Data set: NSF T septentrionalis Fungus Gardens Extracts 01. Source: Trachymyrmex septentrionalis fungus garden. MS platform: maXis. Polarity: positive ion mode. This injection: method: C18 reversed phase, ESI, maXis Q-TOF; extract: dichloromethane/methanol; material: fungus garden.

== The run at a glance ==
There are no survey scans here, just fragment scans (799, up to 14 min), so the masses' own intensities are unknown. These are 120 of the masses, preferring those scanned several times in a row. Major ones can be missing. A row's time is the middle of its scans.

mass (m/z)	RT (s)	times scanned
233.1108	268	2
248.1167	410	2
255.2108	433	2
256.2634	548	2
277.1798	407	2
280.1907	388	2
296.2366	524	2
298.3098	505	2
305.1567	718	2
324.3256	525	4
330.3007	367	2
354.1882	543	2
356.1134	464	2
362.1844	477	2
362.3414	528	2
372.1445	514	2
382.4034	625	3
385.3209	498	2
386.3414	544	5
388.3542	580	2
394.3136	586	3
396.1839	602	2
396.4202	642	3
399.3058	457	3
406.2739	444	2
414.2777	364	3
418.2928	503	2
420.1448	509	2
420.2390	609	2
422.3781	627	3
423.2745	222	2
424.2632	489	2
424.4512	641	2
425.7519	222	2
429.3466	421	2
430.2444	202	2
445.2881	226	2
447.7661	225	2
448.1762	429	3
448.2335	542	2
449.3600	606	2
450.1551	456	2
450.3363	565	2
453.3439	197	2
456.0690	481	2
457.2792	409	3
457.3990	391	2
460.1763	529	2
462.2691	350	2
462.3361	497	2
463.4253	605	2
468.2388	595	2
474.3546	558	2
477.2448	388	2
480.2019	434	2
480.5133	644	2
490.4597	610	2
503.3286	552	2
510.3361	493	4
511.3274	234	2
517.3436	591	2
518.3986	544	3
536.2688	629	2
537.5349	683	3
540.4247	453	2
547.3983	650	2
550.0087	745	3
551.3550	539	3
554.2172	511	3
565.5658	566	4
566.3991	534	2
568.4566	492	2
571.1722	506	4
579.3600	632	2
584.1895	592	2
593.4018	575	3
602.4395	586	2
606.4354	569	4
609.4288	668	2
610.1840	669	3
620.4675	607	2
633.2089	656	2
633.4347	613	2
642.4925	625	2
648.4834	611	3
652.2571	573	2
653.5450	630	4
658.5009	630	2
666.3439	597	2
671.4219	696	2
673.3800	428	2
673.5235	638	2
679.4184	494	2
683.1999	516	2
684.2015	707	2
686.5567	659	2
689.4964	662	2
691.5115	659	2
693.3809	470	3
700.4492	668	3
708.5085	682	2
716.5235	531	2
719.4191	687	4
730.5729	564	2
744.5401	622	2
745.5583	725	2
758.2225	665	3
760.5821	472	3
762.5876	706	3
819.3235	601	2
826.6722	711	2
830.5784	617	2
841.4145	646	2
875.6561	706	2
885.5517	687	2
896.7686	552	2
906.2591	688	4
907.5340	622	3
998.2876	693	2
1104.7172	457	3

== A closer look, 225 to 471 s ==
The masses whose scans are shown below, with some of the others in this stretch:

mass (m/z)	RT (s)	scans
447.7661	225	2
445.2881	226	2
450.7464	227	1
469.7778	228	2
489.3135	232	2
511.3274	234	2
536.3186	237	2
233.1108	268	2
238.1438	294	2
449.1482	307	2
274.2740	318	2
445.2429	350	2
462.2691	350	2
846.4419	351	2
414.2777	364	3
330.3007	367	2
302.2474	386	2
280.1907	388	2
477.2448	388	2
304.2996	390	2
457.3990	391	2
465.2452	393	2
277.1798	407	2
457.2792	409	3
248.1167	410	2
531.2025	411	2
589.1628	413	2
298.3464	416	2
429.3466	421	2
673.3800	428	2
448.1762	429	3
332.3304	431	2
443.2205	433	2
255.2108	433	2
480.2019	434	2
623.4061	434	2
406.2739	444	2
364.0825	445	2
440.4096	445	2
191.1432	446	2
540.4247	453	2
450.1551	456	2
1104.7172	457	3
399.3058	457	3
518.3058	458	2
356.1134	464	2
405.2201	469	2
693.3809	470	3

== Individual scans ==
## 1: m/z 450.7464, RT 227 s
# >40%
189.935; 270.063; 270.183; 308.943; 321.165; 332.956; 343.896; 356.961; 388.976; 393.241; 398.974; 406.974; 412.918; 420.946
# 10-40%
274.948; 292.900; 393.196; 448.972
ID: Likely inorganic or metal-containing ion. Estimated probability 0.65.

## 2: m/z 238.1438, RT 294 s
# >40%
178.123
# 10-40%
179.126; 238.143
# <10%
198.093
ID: Likely formula C13H19NO3 ([M+H]+, ion C13H20NO3+). Estimated probability 0.83.
Peak formulas, by exact mass: 238.143 C13H20NO3+ precursor; 178.123 C11H16NO+ loss of C2H4O2

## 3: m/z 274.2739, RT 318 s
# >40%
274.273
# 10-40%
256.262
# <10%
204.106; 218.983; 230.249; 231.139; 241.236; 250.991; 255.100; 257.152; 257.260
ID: Ion formula C16H36NO2+; adduct and structure open.

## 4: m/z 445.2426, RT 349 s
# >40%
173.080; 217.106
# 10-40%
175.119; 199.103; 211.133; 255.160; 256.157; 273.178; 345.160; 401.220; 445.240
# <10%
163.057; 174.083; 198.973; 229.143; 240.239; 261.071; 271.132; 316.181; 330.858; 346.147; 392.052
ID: Best ion formula, uncertain: C22H37O9+. This ion alone may not settle the call. Estimated probability 0.72.
Peak formulas, by exact mass: 445.240 C22H37O9+ precursor; 229.143 C12H21O4+; 217.106 C10H17O5+; 211.133 C12H19O3+; 173.080 C8H13O4+

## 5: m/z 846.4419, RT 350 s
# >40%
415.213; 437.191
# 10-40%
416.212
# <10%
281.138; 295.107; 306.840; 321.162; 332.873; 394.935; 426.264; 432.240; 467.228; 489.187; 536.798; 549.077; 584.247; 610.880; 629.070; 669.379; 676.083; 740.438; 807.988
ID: Best ion formula, uncertain: C48H64NO12+. This ion alone may not settle the call. Estimated probability 0.76.
Peak formulas, by exact mass: 669.379 C42H53O7+; 437.191 C33H25O+; 416.212 C16H34NO11+; 415.213 C24H31O6+; 281.138 C15H21O5+

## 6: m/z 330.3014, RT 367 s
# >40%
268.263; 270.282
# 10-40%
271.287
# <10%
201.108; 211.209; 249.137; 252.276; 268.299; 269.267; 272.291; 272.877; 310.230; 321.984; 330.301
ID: Best ion formula, uncertain: C19H40NO3+. Much of the strong signal is not assigned to this ion.

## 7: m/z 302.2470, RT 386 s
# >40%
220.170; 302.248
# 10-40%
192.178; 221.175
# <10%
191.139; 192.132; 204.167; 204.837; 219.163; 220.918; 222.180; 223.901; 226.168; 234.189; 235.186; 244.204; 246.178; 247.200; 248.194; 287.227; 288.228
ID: Likely formula C20H31NO ([M+H]+, ion C20H32NO+). Estimated probability 0.72.
Peak formulas, by exact mass: 302.248 C20H32NO+ precursor; 220.170 C14H22NO+ loss of C6H10

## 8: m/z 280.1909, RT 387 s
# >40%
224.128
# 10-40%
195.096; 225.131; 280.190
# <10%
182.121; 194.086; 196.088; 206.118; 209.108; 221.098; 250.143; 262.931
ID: Likely formula C16H25NO3 ([M+H]+, ion C16H26NO3+). A better scan would help confirm this. Estimated probability 0.72.
Peak formulas, by exact mass: 280.190 C16H26NO3+ precursor; 224.128 C12H18NO3+ loss of C4H8

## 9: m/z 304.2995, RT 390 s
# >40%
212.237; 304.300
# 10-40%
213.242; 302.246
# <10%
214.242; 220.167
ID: Ion formula C21H38N+; adduct and structure open. Estimated probability 0.98. Likely class: Benzene and substituted derivatives. A better scan would help confirm this.
Peak formulas, by exact mass: 304.300 C21H38N+ precursor; 212.237 C14H30N+ loss of C7H8

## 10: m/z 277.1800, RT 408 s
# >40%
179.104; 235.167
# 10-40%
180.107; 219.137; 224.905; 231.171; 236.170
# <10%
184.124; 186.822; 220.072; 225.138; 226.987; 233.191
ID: Ion formula C17H25O3+; adduct and structure open. A better scan would help confirm this.

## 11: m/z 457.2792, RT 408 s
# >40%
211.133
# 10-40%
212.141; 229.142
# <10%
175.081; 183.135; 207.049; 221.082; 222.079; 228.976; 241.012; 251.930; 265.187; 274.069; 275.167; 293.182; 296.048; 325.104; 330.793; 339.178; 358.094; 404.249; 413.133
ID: Best ion formula, uncertain: C24H41O8+. Estimated probability 0.81.
Peak formulas, by exact mass: 229.142 C12H21O4+; 211.133 C12H19O3+; 207.049 C7H11O7+

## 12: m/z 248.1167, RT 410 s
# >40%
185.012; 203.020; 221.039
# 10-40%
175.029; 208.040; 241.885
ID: Best ion formula, uncertain: C10H19ClN3O2+. A better scan would help confirm this. Much of the strong signal is not assigned to this ion.

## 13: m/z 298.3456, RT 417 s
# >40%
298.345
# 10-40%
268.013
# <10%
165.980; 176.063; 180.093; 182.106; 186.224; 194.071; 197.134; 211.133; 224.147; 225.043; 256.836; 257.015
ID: Ion formula C20H44N+; adduct and structure open. A better scan would help confirm this.

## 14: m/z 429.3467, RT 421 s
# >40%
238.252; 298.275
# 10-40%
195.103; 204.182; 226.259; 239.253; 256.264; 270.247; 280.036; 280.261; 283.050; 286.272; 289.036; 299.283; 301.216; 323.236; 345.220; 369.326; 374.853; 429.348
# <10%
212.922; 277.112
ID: Best ion formula, uncertain: C27H45N2O2+. Estimated probability 0.86.
Peak formulas, by exact mass: 429.348 C27H45N2O2+ precursor; 369.326 C25H41N2+ loss of C2H4O2; 301.216 C20H29O2+; 298.275 C18H36NO2+; 286.272 C17H36NO2+; 256.264 C16H34NO+; 238.252 C16H32N+

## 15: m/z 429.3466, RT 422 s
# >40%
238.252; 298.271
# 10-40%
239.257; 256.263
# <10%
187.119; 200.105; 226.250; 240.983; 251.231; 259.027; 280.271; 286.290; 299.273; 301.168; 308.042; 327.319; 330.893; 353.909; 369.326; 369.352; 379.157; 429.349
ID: Ion formula C27H45N2O2+; adduct and structure open. Estimated probability 0.92.
Peak formulas, by exact mass: 429.349 C27H45N2O2+ precursor; 369.326 C25H41N2+ loss of C2H4O2; 256.263 C16H34NO+; 238.252 C16H32N+

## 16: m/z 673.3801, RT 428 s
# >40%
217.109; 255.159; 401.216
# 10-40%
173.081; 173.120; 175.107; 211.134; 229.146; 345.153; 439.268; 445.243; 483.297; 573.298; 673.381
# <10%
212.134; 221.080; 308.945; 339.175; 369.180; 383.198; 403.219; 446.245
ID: Best ion formula, uncertain: C34H57O13+. This ion alone may not settle the call. Estimated probability 0.84.
Peak formulas, by exact mass: 673.381 C34H57O13+ precursor; 483.297 C26H43O8+; 445.243 C22H37O9+; 439.268 C24H39O7+; 401.216 C20H33O8+; 345.153 C16H25O8+; 339.175 C25H23O+; 255.159 C14H23O4+; 221.080 C12H13O4+; 173.081 C8H13O4+

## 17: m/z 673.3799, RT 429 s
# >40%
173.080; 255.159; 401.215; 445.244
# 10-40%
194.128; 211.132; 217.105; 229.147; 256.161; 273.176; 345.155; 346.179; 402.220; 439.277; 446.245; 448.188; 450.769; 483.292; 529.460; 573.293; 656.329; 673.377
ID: Ion formula C34H57O13+; adduct and structure open. This ion alone may not settle the call. Estimated probability 0.94.
Peak formulas, by exact mass: 673.377 C34H57O13+ precursor; 573.293 C28H45O12+; 445.244 C22H37O9+; 401.215 C20H33O8+; 345.155 C16H25O8+; 255.159 C14H23O4+; 211.132 C12H19O3+; 173.080 C8H13O4+

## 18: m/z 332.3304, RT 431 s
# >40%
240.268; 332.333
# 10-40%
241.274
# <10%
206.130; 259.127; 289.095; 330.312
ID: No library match. Formula candidates: C23H42N+ 0.26.

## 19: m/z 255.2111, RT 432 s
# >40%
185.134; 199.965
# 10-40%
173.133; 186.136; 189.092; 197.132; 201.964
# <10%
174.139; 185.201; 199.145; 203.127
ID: Best ion formula, uncertain: C19H27+. Possibly formed in the source.

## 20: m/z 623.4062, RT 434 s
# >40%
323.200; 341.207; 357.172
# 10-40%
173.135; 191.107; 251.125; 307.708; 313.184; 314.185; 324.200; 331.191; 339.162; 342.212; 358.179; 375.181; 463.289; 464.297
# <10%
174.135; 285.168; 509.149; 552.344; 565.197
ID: Ion formula C40H56NaO4+; adduct and structure open. A better scan would help confirm this.

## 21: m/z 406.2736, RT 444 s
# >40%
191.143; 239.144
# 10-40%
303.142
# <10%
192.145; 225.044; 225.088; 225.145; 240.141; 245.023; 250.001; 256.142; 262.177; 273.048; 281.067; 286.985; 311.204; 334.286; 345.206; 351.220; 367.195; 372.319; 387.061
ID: Best ion formula, uncertain: C27H36NO2+. A better scan would help confirm this. Estimated probability 0.71.
Peak formulas, by exact mass: 239.144 C17H19O+; 191.143 C13H19O+

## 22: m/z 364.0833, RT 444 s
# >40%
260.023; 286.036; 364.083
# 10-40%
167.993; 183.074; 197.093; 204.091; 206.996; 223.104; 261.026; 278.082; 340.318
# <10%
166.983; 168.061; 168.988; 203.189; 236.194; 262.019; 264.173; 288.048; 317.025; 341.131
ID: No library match. Formula: undetermined. Precursor loses C6H6 to 286.036, C3H2O3 to 278.082.

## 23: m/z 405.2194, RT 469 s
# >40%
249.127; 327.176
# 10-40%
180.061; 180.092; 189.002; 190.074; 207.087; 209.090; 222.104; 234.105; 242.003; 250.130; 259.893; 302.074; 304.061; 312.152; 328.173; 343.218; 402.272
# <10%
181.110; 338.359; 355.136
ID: Best ion formula, uncertain: C30H29O+. A better scan would help confirm this.

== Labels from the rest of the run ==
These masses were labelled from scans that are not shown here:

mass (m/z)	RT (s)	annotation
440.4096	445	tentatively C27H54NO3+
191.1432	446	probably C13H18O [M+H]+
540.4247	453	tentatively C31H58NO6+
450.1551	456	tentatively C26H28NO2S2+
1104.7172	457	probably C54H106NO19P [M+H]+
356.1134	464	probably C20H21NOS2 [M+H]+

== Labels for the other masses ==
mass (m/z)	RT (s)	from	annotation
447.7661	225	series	likely a PEG-type polymer or detergent, in a series with steps of C2H4O
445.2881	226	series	likely a PEG-type polymer or detergent, in a series with steps of C2H4O
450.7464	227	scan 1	probably an inorganic or metal-containing ion
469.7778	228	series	likely a PEG-type polymer or detergent, in a series with steps of C2H4O
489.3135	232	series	likely a PEG-type polymer or detergent, in a series with steps of C2H4O
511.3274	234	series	likely a PEG-type polymer or detergent, in a series with steps of C2H4O
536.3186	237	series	likely a PEG-type polymer or detergent, in a series with steps of C2H4O
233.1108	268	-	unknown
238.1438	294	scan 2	probably C13H19NO3 [M+H]+
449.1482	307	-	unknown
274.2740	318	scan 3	probably C16H36NO2+
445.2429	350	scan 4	tentatively C22H37O9+
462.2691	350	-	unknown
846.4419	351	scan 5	tentatively C48H64NO12+
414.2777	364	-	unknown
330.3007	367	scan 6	tentatively C19H40NO3+ (the spectrum may be mixed)
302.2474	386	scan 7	probably C20H31NO [M+H]+
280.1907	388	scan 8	probably C16H25NO3 [M+H]+
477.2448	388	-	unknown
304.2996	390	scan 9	probably C21H38N+
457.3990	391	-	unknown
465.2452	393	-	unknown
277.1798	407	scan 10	probably C17H25O3+
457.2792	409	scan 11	tentatively C24H41O8+
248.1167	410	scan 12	tentatively C10H19ClN3O2+ (the spectrum may be mixed)
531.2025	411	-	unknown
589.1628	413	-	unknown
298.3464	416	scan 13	probably C20H44N+
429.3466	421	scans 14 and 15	tentatively C27H45N2O2+
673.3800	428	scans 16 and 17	tentatively C34H57O13+
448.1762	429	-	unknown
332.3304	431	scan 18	unknown
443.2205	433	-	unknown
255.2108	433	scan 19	tentatively C19H27+
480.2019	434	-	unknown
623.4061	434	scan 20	probably C40H56NaO4+
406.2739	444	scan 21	tentatively C27H36NO2+
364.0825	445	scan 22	unknown
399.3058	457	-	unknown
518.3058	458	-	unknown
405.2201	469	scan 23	tentatively C30H29O+
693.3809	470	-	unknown